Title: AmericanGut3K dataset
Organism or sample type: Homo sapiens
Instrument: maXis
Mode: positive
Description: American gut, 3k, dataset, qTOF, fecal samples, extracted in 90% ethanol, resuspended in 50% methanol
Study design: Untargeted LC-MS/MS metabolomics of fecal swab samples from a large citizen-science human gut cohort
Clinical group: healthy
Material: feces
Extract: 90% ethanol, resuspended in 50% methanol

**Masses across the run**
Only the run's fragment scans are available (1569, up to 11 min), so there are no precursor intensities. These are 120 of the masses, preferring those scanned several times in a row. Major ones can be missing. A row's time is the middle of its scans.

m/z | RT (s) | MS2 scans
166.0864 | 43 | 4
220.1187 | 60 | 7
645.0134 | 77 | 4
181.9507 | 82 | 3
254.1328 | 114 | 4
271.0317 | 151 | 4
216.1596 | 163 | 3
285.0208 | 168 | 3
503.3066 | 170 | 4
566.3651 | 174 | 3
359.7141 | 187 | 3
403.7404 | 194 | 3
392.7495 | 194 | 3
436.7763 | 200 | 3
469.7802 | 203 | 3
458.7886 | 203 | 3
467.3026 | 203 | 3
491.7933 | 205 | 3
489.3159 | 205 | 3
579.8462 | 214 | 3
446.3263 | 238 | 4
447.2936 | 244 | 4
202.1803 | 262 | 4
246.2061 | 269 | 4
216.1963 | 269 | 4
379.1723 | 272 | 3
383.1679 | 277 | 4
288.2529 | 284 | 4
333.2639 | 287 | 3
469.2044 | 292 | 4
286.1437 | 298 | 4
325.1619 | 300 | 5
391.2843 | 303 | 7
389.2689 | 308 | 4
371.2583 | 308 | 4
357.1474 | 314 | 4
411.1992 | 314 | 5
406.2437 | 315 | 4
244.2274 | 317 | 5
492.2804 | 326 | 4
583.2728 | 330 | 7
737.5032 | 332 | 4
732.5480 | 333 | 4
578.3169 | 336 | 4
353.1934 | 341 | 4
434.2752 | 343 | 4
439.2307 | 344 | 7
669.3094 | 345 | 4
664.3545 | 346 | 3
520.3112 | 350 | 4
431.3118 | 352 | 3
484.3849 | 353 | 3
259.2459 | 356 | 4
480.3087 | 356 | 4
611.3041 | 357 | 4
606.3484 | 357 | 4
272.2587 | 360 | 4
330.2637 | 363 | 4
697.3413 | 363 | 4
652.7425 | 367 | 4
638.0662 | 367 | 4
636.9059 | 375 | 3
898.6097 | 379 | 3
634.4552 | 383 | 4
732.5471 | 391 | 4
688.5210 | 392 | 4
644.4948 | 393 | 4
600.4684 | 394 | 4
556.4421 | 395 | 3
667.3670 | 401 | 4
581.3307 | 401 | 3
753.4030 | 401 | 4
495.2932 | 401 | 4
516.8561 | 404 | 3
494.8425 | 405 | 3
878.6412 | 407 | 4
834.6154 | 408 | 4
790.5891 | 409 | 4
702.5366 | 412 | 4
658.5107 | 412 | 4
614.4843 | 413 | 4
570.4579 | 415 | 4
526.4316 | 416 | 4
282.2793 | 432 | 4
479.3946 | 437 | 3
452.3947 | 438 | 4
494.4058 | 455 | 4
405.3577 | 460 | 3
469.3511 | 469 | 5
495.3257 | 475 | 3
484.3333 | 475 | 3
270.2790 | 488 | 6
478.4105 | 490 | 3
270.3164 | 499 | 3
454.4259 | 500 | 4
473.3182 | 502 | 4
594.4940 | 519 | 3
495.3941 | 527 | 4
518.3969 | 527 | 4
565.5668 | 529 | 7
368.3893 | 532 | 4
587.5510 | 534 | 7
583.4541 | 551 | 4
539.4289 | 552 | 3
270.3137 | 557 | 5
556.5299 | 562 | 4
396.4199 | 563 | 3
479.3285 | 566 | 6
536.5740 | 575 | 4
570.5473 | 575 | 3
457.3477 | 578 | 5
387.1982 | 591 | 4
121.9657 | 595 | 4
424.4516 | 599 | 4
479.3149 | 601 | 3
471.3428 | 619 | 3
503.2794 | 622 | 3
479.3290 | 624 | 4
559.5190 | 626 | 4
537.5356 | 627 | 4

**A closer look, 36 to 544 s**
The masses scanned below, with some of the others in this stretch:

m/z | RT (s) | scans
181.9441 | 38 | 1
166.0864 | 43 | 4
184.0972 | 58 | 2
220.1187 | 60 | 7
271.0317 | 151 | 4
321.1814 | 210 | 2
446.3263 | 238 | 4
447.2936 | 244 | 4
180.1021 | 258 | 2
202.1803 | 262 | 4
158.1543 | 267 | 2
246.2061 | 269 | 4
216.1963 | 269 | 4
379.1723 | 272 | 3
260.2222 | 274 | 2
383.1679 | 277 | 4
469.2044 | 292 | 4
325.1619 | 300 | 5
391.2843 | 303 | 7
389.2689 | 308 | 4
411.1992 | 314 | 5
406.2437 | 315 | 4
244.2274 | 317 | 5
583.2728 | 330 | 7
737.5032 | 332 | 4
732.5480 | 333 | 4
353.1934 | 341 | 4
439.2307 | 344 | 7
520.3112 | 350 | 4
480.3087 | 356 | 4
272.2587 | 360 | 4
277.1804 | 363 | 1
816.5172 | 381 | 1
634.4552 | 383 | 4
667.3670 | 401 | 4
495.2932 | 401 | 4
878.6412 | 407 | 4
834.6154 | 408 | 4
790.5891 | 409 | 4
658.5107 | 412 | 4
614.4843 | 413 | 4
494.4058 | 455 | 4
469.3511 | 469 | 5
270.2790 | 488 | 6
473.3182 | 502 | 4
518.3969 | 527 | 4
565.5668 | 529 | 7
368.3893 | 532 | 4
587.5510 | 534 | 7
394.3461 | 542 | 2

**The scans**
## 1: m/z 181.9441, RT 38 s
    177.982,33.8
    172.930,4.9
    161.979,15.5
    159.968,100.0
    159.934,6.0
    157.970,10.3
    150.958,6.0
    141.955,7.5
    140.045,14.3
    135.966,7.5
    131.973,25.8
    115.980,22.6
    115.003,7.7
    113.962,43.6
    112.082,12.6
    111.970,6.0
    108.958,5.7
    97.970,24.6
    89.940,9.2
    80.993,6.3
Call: Likely inorganic or metal-containing ion.

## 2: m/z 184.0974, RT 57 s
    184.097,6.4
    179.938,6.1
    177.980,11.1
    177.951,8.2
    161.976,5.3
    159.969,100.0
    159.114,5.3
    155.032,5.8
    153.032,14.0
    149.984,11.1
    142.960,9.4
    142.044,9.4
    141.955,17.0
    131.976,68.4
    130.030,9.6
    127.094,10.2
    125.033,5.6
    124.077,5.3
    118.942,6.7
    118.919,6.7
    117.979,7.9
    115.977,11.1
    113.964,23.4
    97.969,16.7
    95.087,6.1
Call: Best ion formula, uncertain: C9H14NO3+. Possibly formed in the source. Some main peaks are unassigned, so the spectrum may be mixed.

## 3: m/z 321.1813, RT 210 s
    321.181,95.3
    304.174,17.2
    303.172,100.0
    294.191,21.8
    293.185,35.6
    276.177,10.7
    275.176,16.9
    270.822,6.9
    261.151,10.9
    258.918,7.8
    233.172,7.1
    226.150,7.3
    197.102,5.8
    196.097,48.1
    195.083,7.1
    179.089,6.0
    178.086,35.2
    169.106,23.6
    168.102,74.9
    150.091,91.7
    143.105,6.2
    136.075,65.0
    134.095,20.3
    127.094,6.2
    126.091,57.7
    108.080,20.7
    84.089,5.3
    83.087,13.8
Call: Ion C17H25N2O4+, likely [M+H]+ of C17H24N2O4; structure open.
Peak formulas, by exact mass:
  321.181: C17H25N2O4+ precursor
  303.172: C17H23N2O3+
  293.185: C16H25N2O3+
  275.176: C16H23N2O2+
  196.097: C10H14NO3+
  178.086: C10H12NO2+
  168.102: C9H14NO2+
  150.091: C9H12NO+
  136.075: C8H10NO+
  126.091: C7H12NO+
  108.080: C7H10N+

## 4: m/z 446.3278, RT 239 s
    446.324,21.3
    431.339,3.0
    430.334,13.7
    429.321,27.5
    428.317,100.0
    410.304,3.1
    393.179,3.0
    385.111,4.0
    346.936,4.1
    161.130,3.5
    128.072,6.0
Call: The ion is C27H44NO4+.
Peak formulas, by exact mass:
  446.324: C27H44NO4+ precursor
  428.317: C27H42NO3+

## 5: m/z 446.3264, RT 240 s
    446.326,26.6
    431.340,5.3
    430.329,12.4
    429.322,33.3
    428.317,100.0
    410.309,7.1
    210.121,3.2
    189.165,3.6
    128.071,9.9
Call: The ion is C27H44NO4+.
Peak formulas, by exact mass:
  446.326: C27H44NO4+ precursor
  428.317: C27H42NO3+
  128.071: C6H10NO2+

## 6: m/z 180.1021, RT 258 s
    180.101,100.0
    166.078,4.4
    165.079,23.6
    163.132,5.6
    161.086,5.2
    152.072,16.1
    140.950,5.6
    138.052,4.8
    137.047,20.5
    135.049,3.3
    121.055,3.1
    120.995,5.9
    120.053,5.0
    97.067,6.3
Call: Ion C10H14NO2+, likely [M+H]+ of C10H13NO2; structure open.

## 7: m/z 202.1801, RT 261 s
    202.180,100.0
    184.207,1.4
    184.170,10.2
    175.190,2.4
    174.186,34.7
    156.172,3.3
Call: Ion C11H24NO2+, likely [M+H]+ of C11H23NO2; structure open.
Chance of each structure for C11H23NO2 [M+H]+:
  0.18 CCCCCCCCN(C=O)CCO (in silico)
  0.82 none of these
Peak formulas, by exact mass:
  202.180: C11H24NO2+ precursor
  184.170: C11H22NO+
  174.186: C10H24NO+

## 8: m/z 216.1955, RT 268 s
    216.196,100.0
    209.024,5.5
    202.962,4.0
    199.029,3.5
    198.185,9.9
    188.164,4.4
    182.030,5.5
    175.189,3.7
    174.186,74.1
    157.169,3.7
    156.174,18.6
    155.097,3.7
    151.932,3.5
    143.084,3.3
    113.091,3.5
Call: Ion C12H26NO2+, likely [M+H]+ of C12H25NO2; structure open. A better scan would help confirm this.
Chance of each structure for C12H25NO2 [M+H]+:
  0.13 CC(=O)NCCCCCCCCCCO (in silico)
  0.04 CCCCCCCCN(CCO)C(C)=O (in silico)
  0.83 none of these
Peak formulas, by exact mass:
  216.196: C12H26NO2+ precursor
  198.185: C12H24NO+
  188.164: C10H22NO2+
  174.186: C10H24NO+
  156.174: C10H22N+

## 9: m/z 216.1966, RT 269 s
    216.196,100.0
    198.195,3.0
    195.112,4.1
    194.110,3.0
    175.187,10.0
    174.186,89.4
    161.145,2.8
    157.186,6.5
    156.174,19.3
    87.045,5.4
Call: Ion C12H26NO2+, likely [M+H]+ of C12H25NO2; structure open. A better scan would help confirm this.
Chance of each structure for C12H25NO2 [M+H]+:
  0.13 CC(=O)NCCCCCCCCCCO (in silico)
  0.04 CCCCCCCCN(CCO)C(C)=O (in silico)
  0.83 none of these
Peak formulas, by exact mass:
  216.196: C12H26NO2+ precursor
  174.186: C10H24NO+
  156.174: C10H22N+
  87.045: C4H7O2+

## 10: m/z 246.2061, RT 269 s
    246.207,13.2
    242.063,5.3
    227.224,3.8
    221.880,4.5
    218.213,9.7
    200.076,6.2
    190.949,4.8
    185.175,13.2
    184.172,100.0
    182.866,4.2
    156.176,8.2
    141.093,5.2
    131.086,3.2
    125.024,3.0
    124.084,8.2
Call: Best ion formula, uncertain: C13H28NO3+. A better scan would help confirm this. Some main peaks are unassigned, so the spectrum may be mixed.

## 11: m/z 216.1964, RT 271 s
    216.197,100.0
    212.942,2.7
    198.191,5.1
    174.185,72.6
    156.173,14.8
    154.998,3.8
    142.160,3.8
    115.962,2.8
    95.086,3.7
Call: Ion C12H26NO2+, likely [M+H]+ of C12H25NO2; structure open. A better scan would help confirm this.
Peak formulas, by exact mass:
  216.197: C12H26NO2+ precursor
  174.185: C10H24NO+
  95.086: C7H11+

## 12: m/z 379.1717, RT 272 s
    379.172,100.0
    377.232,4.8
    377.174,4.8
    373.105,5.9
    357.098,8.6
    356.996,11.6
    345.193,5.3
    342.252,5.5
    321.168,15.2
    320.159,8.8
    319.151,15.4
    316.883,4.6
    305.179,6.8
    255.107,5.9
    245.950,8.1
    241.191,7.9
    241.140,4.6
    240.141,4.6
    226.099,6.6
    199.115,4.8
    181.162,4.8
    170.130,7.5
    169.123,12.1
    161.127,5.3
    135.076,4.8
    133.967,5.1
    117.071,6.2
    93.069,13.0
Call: The ion is C18H28NaO7+. A better scan would help confirm this.

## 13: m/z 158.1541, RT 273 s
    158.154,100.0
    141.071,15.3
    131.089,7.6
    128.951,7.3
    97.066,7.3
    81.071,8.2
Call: Best ion formula, uncertain: C9H20NO+.

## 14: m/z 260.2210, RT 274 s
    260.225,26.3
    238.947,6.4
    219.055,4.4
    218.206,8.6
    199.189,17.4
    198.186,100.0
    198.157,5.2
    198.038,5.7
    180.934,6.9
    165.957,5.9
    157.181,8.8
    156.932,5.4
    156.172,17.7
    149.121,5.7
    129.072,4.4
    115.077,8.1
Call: Best ion formula, uncertain: C14H30NO3+. A better scan would help confirm this.
Chance of each structure for C14H29NO3 [M+H]+:
  0.29 N-[2-(2-hydroxyethoxy)ethyl]decanamide, CCCCCCCCCC(=O)NCCOCCO
  0.71 none of these
Peak formulas, by exact mass:
  260.225: C14H30NO3+ precursor
  198.186: C12H24NO+

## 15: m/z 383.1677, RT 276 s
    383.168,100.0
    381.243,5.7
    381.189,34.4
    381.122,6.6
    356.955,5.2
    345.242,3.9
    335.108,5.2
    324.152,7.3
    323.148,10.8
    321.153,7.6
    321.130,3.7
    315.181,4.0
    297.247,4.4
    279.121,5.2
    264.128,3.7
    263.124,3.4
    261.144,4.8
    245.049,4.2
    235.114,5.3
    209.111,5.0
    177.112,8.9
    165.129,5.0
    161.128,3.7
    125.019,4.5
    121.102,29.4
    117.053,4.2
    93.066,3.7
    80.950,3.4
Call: Best ion formula, uncertain: C17H28NaO8+. A better scan would help confirm this.

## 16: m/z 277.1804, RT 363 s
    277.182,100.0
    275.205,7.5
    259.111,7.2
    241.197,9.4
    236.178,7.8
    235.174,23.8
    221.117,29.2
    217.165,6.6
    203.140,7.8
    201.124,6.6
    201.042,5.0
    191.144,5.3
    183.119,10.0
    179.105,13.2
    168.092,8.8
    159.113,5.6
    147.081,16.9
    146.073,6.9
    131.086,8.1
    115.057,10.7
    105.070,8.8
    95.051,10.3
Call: Fragments with one fitting formula: 131.086 C10H11+, 105.070 C8H9+. No formula scored well. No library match.

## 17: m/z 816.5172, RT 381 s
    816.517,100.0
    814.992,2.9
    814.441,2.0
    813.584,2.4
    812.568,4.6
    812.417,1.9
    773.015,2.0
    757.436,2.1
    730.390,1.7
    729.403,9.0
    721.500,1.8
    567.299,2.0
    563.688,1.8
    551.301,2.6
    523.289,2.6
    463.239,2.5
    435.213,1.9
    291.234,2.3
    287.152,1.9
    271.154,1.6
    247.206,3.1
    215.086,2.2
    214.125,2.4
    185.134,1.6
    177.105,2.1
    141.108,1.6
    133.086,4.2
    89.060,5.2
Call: Fragments with one fitting formula: 89.060 C4H9O2+. Possible markers: 89.060 (polyethylene glycol unit). No formula scored well. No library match.

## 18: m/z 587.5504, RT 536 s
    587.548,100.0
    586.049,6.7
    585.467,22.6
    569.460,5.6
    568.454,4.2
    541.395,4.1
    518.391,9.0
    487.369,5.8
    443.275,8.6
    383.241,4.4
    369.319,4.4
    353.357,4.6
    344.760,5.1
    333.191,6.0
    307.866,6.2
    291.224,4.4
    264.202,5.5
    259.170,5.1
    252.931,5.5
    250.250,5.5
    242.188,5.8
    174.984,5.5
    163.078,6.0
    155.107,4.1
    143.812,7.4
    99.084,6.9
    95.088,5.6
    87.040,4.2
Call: Best ion formula, uncertain: C36H72N2NaO2+. Another ion of the same compound would help confirm this.

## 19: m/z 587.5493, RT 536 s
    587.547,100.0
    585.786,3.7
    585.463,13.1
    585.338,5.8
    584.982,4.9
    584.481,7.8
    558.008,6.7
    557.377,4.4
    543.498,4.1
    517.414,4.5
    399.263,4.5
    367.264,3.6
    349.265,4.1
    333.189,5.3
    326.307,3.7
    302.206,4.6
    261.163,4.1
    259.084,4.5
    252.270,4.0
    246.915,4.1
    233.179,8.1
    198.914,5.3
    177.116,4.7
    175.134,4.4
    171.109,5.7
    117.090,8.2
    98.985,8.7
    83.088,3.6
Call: Best ion formula, uncertain: C36H72N2NaO2+. Another ion of the same compound would help confirm this.

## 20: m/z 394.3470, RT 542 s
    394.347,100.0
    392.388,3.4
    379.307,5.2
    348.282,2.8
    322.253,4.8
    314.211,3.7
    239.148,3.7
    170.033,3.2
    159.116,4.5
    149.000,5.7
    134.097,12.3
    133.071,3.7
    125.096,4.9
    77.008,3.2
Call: Tentatively DODPA, CC(C)(C)CC(C)(C)c1ccc(Nc2ccc(C(C)(C)CC(C)(C)C)cc2)cc1 (C28H43N, [M+H]+).

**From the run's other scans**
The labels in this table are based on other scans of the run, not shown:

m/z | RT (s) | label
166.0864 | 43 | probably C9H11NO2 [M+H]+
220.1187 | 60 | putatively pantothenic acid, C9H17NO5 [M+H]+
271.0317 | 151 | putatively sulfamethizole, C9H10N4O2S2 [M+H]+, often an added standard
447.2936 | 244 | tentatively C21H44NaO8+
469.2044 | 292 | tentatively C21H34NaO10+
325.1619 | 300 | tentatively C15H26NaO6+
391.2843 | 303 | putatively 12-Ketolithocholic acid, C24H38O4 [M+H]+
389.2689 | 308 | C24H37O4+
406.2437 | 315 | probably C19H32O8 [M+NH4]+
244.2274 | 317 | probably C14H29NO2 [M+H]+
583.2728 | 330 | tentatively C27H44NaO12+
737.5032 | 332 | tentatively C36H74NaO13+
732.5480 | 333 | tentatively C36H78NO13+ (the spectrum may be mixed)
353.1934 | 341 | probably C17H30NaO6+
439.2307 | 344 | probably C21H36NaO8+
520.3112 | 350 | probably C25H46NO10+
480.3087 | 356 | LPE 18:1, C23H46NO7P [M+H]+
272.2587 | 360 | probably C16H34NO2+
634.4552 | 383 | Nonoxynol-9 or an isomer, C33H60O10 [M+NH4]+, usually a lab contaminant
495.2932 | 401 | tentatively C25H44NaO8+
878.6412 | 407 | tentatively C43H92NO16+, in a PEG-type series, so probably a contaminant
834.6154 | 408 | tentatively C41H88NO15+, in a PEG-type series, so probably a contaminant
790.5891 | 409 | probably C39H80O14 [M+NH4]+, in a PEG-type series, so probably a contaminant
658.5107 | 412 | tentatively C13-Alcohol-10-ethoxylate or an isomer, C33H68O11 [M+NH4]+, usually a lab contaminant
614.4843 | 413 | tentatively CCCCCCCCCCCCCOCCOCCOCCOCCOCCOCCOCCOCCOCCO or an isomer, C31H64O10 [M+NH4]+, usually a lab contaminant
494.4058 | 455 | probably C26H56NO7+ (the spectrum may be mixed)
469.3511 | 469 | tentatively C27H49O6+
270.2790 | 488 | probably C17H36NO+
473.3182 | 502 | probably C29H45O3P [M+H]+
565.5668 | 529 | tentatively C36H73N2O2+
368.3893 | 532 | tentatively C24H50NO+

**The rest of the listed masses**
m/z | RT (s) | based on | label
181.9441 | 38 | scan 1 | probably an inorganic or metal-containing ion
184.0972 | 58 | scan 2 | tentatively C9H14NO3+ (the spectrum may be mixed)
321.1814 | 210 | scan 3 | probably C17H24N2O4 [M+H]+
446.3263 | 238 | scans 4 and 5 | C27H44NO4+
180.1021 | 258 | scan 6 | probably C10H13NO2 [M+H]+
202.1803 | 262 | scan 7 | probably C11H23NO2 [M+H]+
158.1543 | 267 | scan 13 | tentatively C9H20NO+
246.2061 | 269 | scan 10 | tentatively C13H28NO3+ (the spectrum may be mixed)
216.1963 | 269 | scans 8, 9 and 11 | probably C12H25NO2 [M+H]+
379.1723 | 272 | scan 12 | probably C18H28NaO7+
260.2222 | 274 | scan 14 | tentatively C14H30NO3+
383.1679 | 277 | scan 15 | tentatively C17H28NaO8+
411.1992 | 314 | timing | probably [M+Na]+ of the molecule that gives 406.2437 (C19H32O8)
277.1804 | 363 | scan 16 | unlabelled
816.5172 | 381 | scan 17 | unlabelled
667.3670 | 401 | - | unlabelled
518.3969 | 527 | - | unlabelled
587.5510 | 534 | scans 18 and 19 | tentatively C36H72N2NaO2+
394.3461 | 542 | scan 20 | tentatively DODPA, C28H43N [M+H]+, usually a lab contaminant

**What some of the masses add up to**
- At 315 s, 2 masses probably come from one molecule, C19H32O8: 406.2437 [M+NH4]+ and 411.1992 [M+Na]+.